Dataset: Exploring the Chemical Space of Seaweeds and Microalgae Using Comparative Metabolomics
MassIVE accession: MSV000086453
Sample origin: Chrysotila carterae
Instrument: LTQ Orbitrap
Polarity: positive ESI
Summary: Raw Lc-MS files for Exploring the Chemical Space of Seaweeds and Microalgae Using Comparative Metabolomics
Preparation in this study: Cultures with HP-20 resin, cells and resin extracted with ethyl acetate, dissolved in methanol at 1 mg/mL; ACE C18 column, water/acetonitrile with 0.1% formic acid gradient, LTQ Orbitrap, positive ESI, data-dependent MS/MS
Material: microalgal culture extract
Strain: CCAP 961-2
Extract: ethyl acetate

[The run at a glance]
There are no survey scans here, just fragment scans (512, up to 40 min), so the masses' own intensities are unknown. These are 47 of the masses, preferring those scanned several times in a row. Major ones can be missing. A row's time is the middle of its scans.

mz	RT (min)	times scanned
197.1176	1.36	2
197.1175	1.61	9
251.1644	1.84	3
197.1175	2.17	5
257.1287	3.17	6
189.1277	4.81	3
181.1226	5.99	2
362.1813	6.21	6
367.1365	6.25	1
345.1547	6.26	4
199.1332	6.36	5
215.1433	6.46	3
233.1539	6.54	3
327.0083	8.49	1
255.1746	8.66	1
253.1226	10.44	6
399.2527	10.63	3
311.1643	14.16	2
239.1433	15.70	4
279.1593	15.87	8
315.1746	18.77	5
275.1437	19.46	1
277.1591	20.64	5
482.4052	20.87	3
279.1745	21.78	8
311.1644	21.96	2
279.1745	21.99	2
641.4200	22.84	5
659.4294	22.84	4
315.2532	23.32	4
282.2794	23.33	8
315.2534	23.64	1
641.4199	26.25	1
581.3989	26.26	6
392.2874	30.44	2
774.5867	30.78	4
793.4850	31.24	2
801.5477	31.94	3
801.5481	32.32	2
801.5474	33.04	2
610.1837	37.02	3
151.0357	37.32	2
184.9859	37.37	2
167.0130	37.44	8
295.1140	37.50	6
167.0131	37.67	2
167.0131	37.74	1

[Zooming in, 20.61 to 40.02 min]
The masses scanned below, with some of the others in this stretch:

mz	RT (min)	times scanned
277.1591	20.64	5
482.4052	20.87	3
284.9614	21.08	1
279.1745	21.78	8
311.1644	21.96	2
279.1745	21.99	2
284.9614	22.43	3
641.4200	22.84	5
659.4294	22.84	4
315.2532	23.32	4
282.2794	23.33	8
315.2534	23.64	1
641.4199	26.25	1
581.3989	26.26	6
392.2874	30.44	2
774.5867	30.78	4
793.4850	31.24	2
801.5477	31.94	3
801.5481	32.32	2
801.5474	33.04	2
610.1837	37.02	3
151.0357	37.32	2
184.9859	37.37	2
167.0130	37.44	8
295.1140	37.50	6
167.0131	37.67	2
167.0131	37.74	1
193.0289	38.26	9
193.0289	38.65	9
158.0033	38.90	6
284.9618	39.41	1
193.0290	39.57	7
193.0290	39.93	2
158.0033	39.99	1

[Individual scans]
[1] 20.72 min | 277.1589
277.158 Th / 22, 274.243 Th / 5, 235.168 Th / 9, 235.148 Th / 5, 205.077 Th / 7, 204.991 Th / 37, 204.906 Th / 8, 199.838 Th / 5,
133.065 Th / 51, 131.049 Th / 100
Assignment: Best ion formula, uncertain: C20H21O+. A better scan would help confirm this.
Peaks: m/z 131.049 C9H7O+; m/z 133.065 C9H9O+; m/z 235.148 C18H19+ (loss of C2H2O); m/z 277.158 C20H21O+ (precursor)

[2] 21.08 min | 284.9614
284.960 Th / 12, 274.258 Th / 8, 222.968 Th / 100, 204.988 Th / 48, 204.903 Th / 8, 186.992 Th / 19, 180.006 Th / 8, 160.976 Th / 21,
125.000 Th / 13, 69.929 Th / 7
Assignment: [M+H]+ of C6H12Cl3O4P, probably Tris(2-chloroethyl) phosphate, O=P(OCCCl)(OCCCl)OCCCl. Class: Organic phosphoric acids and derivatives. A better scan would help confirm this.
Possible structures for C6H12Cl3O4P [M+H]+ (probability): 89% Tris(2-chloroethyl) phosphate, O=P(OCCCl)(OCCCl)OCCCl; 11% other

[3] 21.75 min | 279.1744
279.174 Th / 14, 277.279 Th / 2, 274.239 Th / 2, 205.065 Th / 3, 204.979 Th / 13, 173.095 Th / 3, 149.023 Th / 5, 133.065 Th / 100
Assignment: Formula candidates: C20H23O+, score 0.30. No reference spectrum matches.

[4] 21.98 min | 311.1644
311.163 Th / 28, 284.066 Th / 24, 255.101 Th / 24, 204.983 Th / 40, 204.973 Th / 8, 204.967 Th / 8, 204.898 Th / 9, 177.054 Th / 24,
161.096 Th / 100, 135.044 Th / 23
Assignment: [M+H]+ of C20H22O3; best candidate, uncertain: Avobenzone, COc1ccc(C(=O)CC(=O)c2ccc(C(C)(C)C)cc2)cc1. Class: Linear 1,3-diarylpropanoids.
Possible structures for C20H22O3 [M+H]+ (probability): 61% Avobenzone, COc1ccc(C(=O)CC(=O)c2ccc(C(C)(C)C)cc2)cc1; 3% COc1ccc(C(O)=CC(=O)c2ccc(C(C)(C)C)cc2)cc1; 36% other
Peaks: m/z 135.044 C8H7O2+; m/z 161.096 C11H13O+; m/z 177.054 C10H9O3+; m/z 255.101 C16H15O3+ (loss of C4H8); m/z 311.163 C20H23O3+ (precursor)

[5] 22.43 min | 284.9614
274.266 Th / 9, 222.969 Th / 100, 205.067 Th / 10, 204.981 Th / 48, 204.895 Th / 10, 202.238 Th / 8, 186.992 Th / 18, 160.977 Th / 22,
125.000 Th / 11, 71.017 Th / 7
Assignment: [M+H]+ of C6H12Cl3O4P, probably Tris(2-chloroethyl) phosphate, O=P(OCCCl)(OCCCl)OCCCl. A better scan would help confirm this.
Possible structures for C6H12Cl3O4P [M+H]+ (probability): 84% Tris(2-chloroethyl) phosphate, O=P(OCCCl)(OCCCl)OCCCl; 16% other

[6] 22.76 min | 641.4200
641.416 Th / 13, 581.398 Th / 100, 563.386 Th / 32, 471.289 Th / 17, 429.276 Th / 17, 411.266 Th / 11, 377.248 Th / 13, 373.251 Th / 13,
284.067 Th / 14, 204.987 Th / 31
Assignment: Best ion formula, uncertain: C42H57O5+. Class: Prenol lipids.
Peaks: m/z 377.248 C26H33O2+; m/z 471.289 C32H39O3+; m/z 581.398 C40H53O3+ (loss of C2H4O2); m/z 641.416 C42H57O5+ (precursor)

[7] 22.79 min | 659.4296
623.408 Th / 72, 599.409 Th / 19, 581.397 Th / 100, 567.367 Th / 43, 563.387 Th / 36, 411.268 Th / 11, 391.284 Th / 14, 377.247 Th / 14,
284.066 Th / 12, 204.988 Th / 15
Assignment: [M+H]+ of C42H58O6; best candidate, uncertain: Fucoxanthin, CC(=O)OC1CC(C)(C)C(=C=CC(C)=CC=CC(C)=CC=CC=C(C)C=CC=C(C)C(=O)CC23OC2(C)CC(O)CC3(C)C)C(C)(O)C1.
Possible structures for C42H58O6 [M+H]+ (probability): 68% Fucoxanthin, CC(=O)OC1CC(C)(C)C(=C=CC(C)=CC=CC(C)=CC=CC=C(C)C=CC=C(C)C(=O)CC23OC2(C)CC(O)CC3(C)C)C(C)(O)C1; 32% other
Peaks: m/z 377.247 C26H33O2+; m/z 391.284 C24H39O4+; m/z 411.268 C30H35O+; m/z 563.387 C40H51O2+; m/z 567.367 C35H51O6+ (loss of C7H8); m/z 581.397 C40H53O3+ (loss of C2H6O3); m/z 599.409 C40H55O4+ (loss of C2H4O2); m/z 623.408 C42H55O4+ (loss of 2 H2O)

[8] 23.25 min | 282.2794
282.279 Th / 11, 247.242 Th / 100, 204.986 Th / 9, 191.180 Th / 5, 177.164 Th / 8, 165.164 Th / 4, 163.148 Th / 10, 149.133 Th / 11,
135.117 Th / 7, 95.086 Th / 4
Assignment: Composition C18H36NO+; not identified further. Class: Fatty Acyls.
Peaks: m/z 135.117 C10H15+; m/z 149.133 C11H17+; m/z 247.242 C18H31+ (loss of H2O + NH3); m/z 282.279 C18H36NO+ (precursor)

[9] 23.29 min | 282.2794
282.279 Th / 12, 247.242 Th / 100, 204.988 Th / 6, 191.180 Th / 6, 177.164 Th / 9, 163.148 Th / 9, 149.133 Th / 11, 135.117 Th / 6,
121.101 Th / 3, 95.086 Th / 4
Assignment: Composition C18H36NO+; not identified further. Class: Fatty Acyls.
Peaks: m/z 135.117 C10H15+; m/z 149.133 C11H17+; m/z 247.242 C18H31+ (loss of H2O + NH3); m/z 282.279 C18H36NO+ (precursor)

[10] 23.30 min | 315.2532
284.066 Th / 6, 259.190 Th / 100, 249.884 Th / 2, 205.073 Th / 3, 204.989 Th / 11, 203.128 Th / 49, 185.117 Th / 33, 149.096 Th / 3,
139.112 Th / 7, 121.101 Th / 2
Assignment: C18H34O4, seen as [M+H]+. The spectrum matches Dibutyl sebacate, CCCCOC(=O)CCCCCCCCC(=O)OCCCC (MSI level 2). (Lipids and lipid-like molecules > Fatty Acyls).
Peaks: m/z 121.101 C9H13+; m/z 139.112 C9H15O+; m/z 149.096 C10H13O+; m/z 185.117 C10H17O3+; m/z 203.128 C10H19O4+; m/z 259.190 C14H27O4+ (loss of C4H8)

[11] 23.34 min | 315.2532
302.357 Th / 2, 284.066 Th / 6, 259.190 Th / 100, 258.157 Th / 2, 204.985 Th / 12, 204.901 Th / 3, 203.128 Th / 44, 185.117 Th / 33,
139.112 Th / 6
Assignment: Tentative: Dibutyl sebacate (C18H34O4, [M+H]+), CCCCOC(=O)CCCCCCCCC(=O)OCCCC, or a close isomer. Class: Fatty Acyls.
Peaks: m/z 139.112 C9H15O+; m/z 185.117 C10H17O3+; m/z 203.128 C10H19O4+; m/z 259.190 C14H27O4+ (loss of C4H8)

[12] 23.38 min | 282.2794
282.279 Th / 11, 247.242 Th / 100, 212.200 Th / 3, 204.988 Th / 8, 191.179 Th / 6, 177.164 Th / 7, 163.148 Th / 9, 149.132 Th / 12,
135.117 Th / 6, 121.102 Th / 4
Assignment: Composition C18H36NO+; not identified further. Class: Fatty Acyls.
Peaks: m/z 135.117 C10H15+; m/z 149.132 C11H17+; m/z 247.242 C18H31+ (loss of H2O + NH3); m/z 282.279 C18H36NO+ (precursor)

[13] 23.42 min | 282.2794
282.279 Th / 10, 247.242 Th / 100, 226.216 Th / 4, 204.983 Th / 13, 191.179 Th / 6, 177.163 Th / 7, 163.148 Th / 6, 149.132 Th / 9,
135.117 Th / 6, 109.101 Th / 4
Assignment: Composition C18H36NO+; not identified further.
Peaks: m/z 135.117 C10H15+; m/z 149.132 C11H17+; m/z 247.242 C18H31+ (loss of H2O + NH3); m/z 282.279 C18H36NO+ (precursor)

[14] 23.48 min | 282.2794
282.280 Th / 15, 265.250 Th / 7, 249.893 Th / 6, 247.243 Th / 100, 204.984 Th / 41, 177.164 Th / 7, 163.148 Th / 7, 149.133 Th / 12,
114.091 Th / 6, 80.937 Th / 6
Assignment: Composition C18H36NO+; not identified further.
Peaks: m/z 114.091 C6H12NO+; m/z 149.133 C11H17+; m/z 247.243 C18H31+ (loss of H2O + NH3); m/z 282.280 C18H36NO+ (precursor)

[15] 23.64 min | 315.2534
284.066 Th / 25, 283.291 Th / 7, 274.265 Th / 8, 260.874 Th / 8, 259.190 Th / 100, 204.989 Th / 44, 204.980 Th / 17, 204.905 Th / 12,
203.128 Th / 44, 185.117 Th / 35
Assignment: Tentatively Dibutyl sebacate, CCCCOC(=O)CCCCCCCCC(=O)OCCCC or a related isomer (C18H34O4, [M+H]+). Class: Fatty Acyls. A better scan would help confirm this.
Possible structures for C18H34O4 [M+H]+ (probability): 35% Dibutyl sebacate, CCCCOC(=O)CCCCCCCCC(=O)OCCCC; 65% other
Peaks: m/z 185.117 C10H17O3+; m/z 203.128 C10H19O4+; m/z 259.190 C14H27O4+ (loss of C4H8)

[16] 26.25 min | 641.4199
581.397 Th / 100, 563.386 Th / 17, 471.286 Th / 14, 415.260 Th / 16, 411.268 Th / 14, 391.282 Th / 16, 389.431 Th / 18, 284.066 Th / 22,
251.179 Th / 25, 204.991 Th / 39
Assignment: Composition C42H57O5+; not identified further. A better scan would help confirm this.

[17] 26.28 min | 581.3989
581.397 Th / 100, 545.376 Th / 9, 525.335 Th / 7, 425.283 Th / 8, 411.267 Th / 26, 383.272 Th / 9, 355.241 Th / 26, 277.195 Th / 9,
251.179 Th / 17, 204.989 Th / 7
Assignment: C40H53O3+; most likely C40H52O3 as [M+H]+. No structure assigned. Class: Prenol lipids.
Peaks: m/z 251.179 C19H23+; m/z 277.195 C21H25+; m/z 355.241 C27H31+; m/z 383.272 C29H35+; m/z 411.267 C30H35O+; m/z 425.283 C31H37O+; m/z 525.335 C36H45O3+ (loss of C4H8); m/z 581.397 C40H53O3+ (precursor)

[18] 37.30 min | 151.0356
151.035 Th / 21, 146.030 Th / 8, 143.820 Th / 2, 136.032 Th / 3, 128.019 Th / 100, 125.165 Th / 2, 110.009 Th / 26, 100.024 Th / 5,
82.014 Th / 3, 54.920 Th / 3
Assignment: Likely magnesium adduct ion: MgC5H7N2O2+.

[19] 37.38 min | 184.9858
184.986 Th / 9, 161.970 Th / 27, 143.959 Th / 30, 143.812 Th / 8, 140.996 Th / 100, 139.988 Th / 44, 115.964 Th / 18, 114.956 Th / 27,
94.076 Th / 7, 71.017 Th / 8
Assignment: Likely inorganic or metal-containing ion.

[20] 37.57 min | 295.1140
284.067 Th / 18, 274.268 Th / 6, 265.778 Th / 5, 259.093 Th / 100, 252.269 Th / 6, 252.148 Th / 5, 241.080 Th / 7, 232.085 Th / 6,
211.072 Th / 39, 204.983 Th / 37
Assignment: Best ion formula, uncertain: C10H19N2O8+. A better scan would help confirm this.
Peaks: m/z 211.072 C9H11N2O4+; m/z 259.093 C10H15N2O6+ (loss of 2 H2O)

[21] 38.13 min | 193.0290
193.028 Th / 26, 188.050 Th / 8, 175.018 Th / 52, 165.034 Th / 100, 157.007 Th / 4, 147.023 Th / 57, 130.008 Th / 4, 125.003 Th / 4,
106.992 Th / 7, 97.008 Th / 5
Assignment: Precursor loses H2O to 175.018, CO to 165.034, CH2O2 to 147.023. No formula scored well. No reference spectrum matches.

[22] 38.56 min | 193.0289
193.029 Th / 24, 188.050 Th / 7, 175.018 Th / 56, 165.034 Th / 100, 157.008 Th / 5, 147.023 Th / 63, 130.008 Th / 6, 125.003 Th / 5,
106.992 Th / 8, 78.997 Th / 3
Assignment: Precursor loses H2O to 175.018, CO to 165.034, CH2O2 to 147.023. No formula scored well. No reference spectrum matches.

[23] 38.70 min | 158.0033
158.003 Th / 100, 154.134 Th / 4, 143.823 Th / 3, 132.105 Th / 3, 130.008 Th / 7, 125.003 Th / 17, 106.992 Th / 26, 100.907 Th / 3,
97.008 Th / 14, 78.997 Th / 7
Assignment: Precursor loses CO to 130.008. No formula scored well. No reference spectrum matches.

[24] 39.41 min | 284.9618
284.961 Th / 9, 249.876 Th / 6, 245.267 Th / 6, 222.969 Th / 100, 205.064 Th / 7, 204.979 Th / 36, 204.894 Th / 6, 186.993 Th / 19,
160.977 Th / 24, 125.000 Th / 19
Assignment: Composition C6H13Cl3O4P+; not identified further. A better scan would help confirm this.

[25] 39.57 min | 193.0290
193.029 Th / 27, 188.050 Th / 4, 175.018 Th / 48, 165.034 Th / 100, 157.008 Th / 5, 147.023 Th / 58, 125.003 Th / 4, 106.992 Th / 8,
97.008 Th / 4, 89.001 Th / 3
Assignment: Precursor loses H2O to 175.018, CO to 165.034, CH2O2 to 147.023. No formula scored well. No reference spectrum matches.

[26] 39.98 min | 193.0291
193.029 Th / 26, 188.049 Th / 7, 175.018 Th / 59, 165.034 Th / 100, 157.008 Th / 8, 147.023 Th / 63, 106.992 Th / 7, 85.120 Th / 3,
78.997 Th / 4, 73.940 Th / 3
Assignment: Precursor loses H2O to 175.018, CO to 165.034, CH2O2 to 147.023. No formula scored well. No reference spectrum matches.

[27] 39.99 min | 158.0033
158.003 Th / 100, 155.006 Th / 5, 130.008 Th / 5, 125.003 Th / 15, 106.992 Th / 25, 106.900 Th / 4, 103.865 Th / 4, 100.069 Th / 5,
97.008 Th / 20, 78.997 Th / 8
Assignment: Precursor loses CO to 130.008. No formula scored well. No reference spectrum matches.

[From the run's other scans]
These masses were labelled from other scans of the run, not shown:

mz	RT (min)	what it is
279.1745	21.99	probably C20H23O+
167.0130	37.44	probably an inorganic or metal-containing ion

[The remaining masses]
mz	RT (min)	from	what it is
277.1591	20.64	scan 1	tentatively C20H21O+
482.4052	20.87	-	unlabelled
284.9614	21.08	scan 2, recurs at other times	likely Tris(2-chloroethyl) phosphate, C6H12Cl3O4P [M+H]+, usually a lab contaminant (perhaps background, or a peak's tail)
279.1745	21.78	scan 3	unlabelled
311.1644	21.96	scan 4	tentatively Avobenzone, C20H22O3 [M+H]+
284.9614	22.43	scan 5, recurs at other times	likely Tris(2-chloroethyl) phosphate, C6H12Cl3O4P [M+H]+, usually a lab contaminant (perhaps background, or a peak's tail)
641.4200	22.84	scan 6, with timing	probably [M+H-H2O]+ of the molecule that gives 659.4294 (tentatively Fucoxanthin)
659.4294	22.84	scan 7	tentatively Fucoxanthin, C42H58O6 [M+H]+
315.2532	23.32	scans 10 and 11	putatively Dibutyl sebacate, C18H34O4 [M+H]+, usually a lab contaminant
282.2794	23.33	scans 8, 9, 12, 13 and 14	C18H36NO+
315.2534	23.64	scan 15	tentatively Dibutyl sebacate or an isomer, C18H34O4 [M+H]+, usually a lab contaminant
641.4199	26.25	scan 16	probably C42H57O5+
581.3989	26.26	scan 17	probably C40H52O3 [M+H]+
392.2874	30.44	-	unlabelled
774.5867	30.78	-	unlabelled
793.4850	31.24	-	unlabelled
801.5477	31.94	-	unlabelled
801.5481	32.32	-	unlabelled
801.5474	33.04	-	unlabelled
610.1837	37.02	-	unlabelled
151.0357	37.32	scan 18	probably a magnesium adduct ion
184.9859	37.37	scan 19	probably an inorganic or metal-containing ion
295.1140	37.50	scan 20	tentatively C10H19N2O8+
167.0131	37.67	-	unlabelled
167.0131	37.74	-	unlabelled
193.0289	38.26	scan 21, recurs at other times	unlabelled (perhaps background, or a peak's tail)
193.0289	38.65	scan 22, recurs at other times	unlabelled (perhaps background, or a peak's tail)
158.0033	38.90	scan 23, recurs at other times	unlabelled (perhaps background, or a peak's tail)
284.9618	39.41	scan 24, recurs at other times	probably C6H13Cl3O4P+ (perhaps background, or a peak's tail)
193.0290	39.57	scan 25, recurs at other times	unlabelled (perhaps background, or a peak's tail)
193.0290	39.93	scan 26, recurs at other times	unlabelled (perhaps background, or a peak's tail)
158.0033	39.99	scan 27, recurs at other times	unlabelled (perhaps background, or a peak's tail)

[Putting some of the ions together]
- At 22.84 min, 2 masses probably come from one molecule, tentatively Fucoxanthin (C42H58O6): 659.4294 [M+H]+ and 641.4200 [M+H-H2O]+.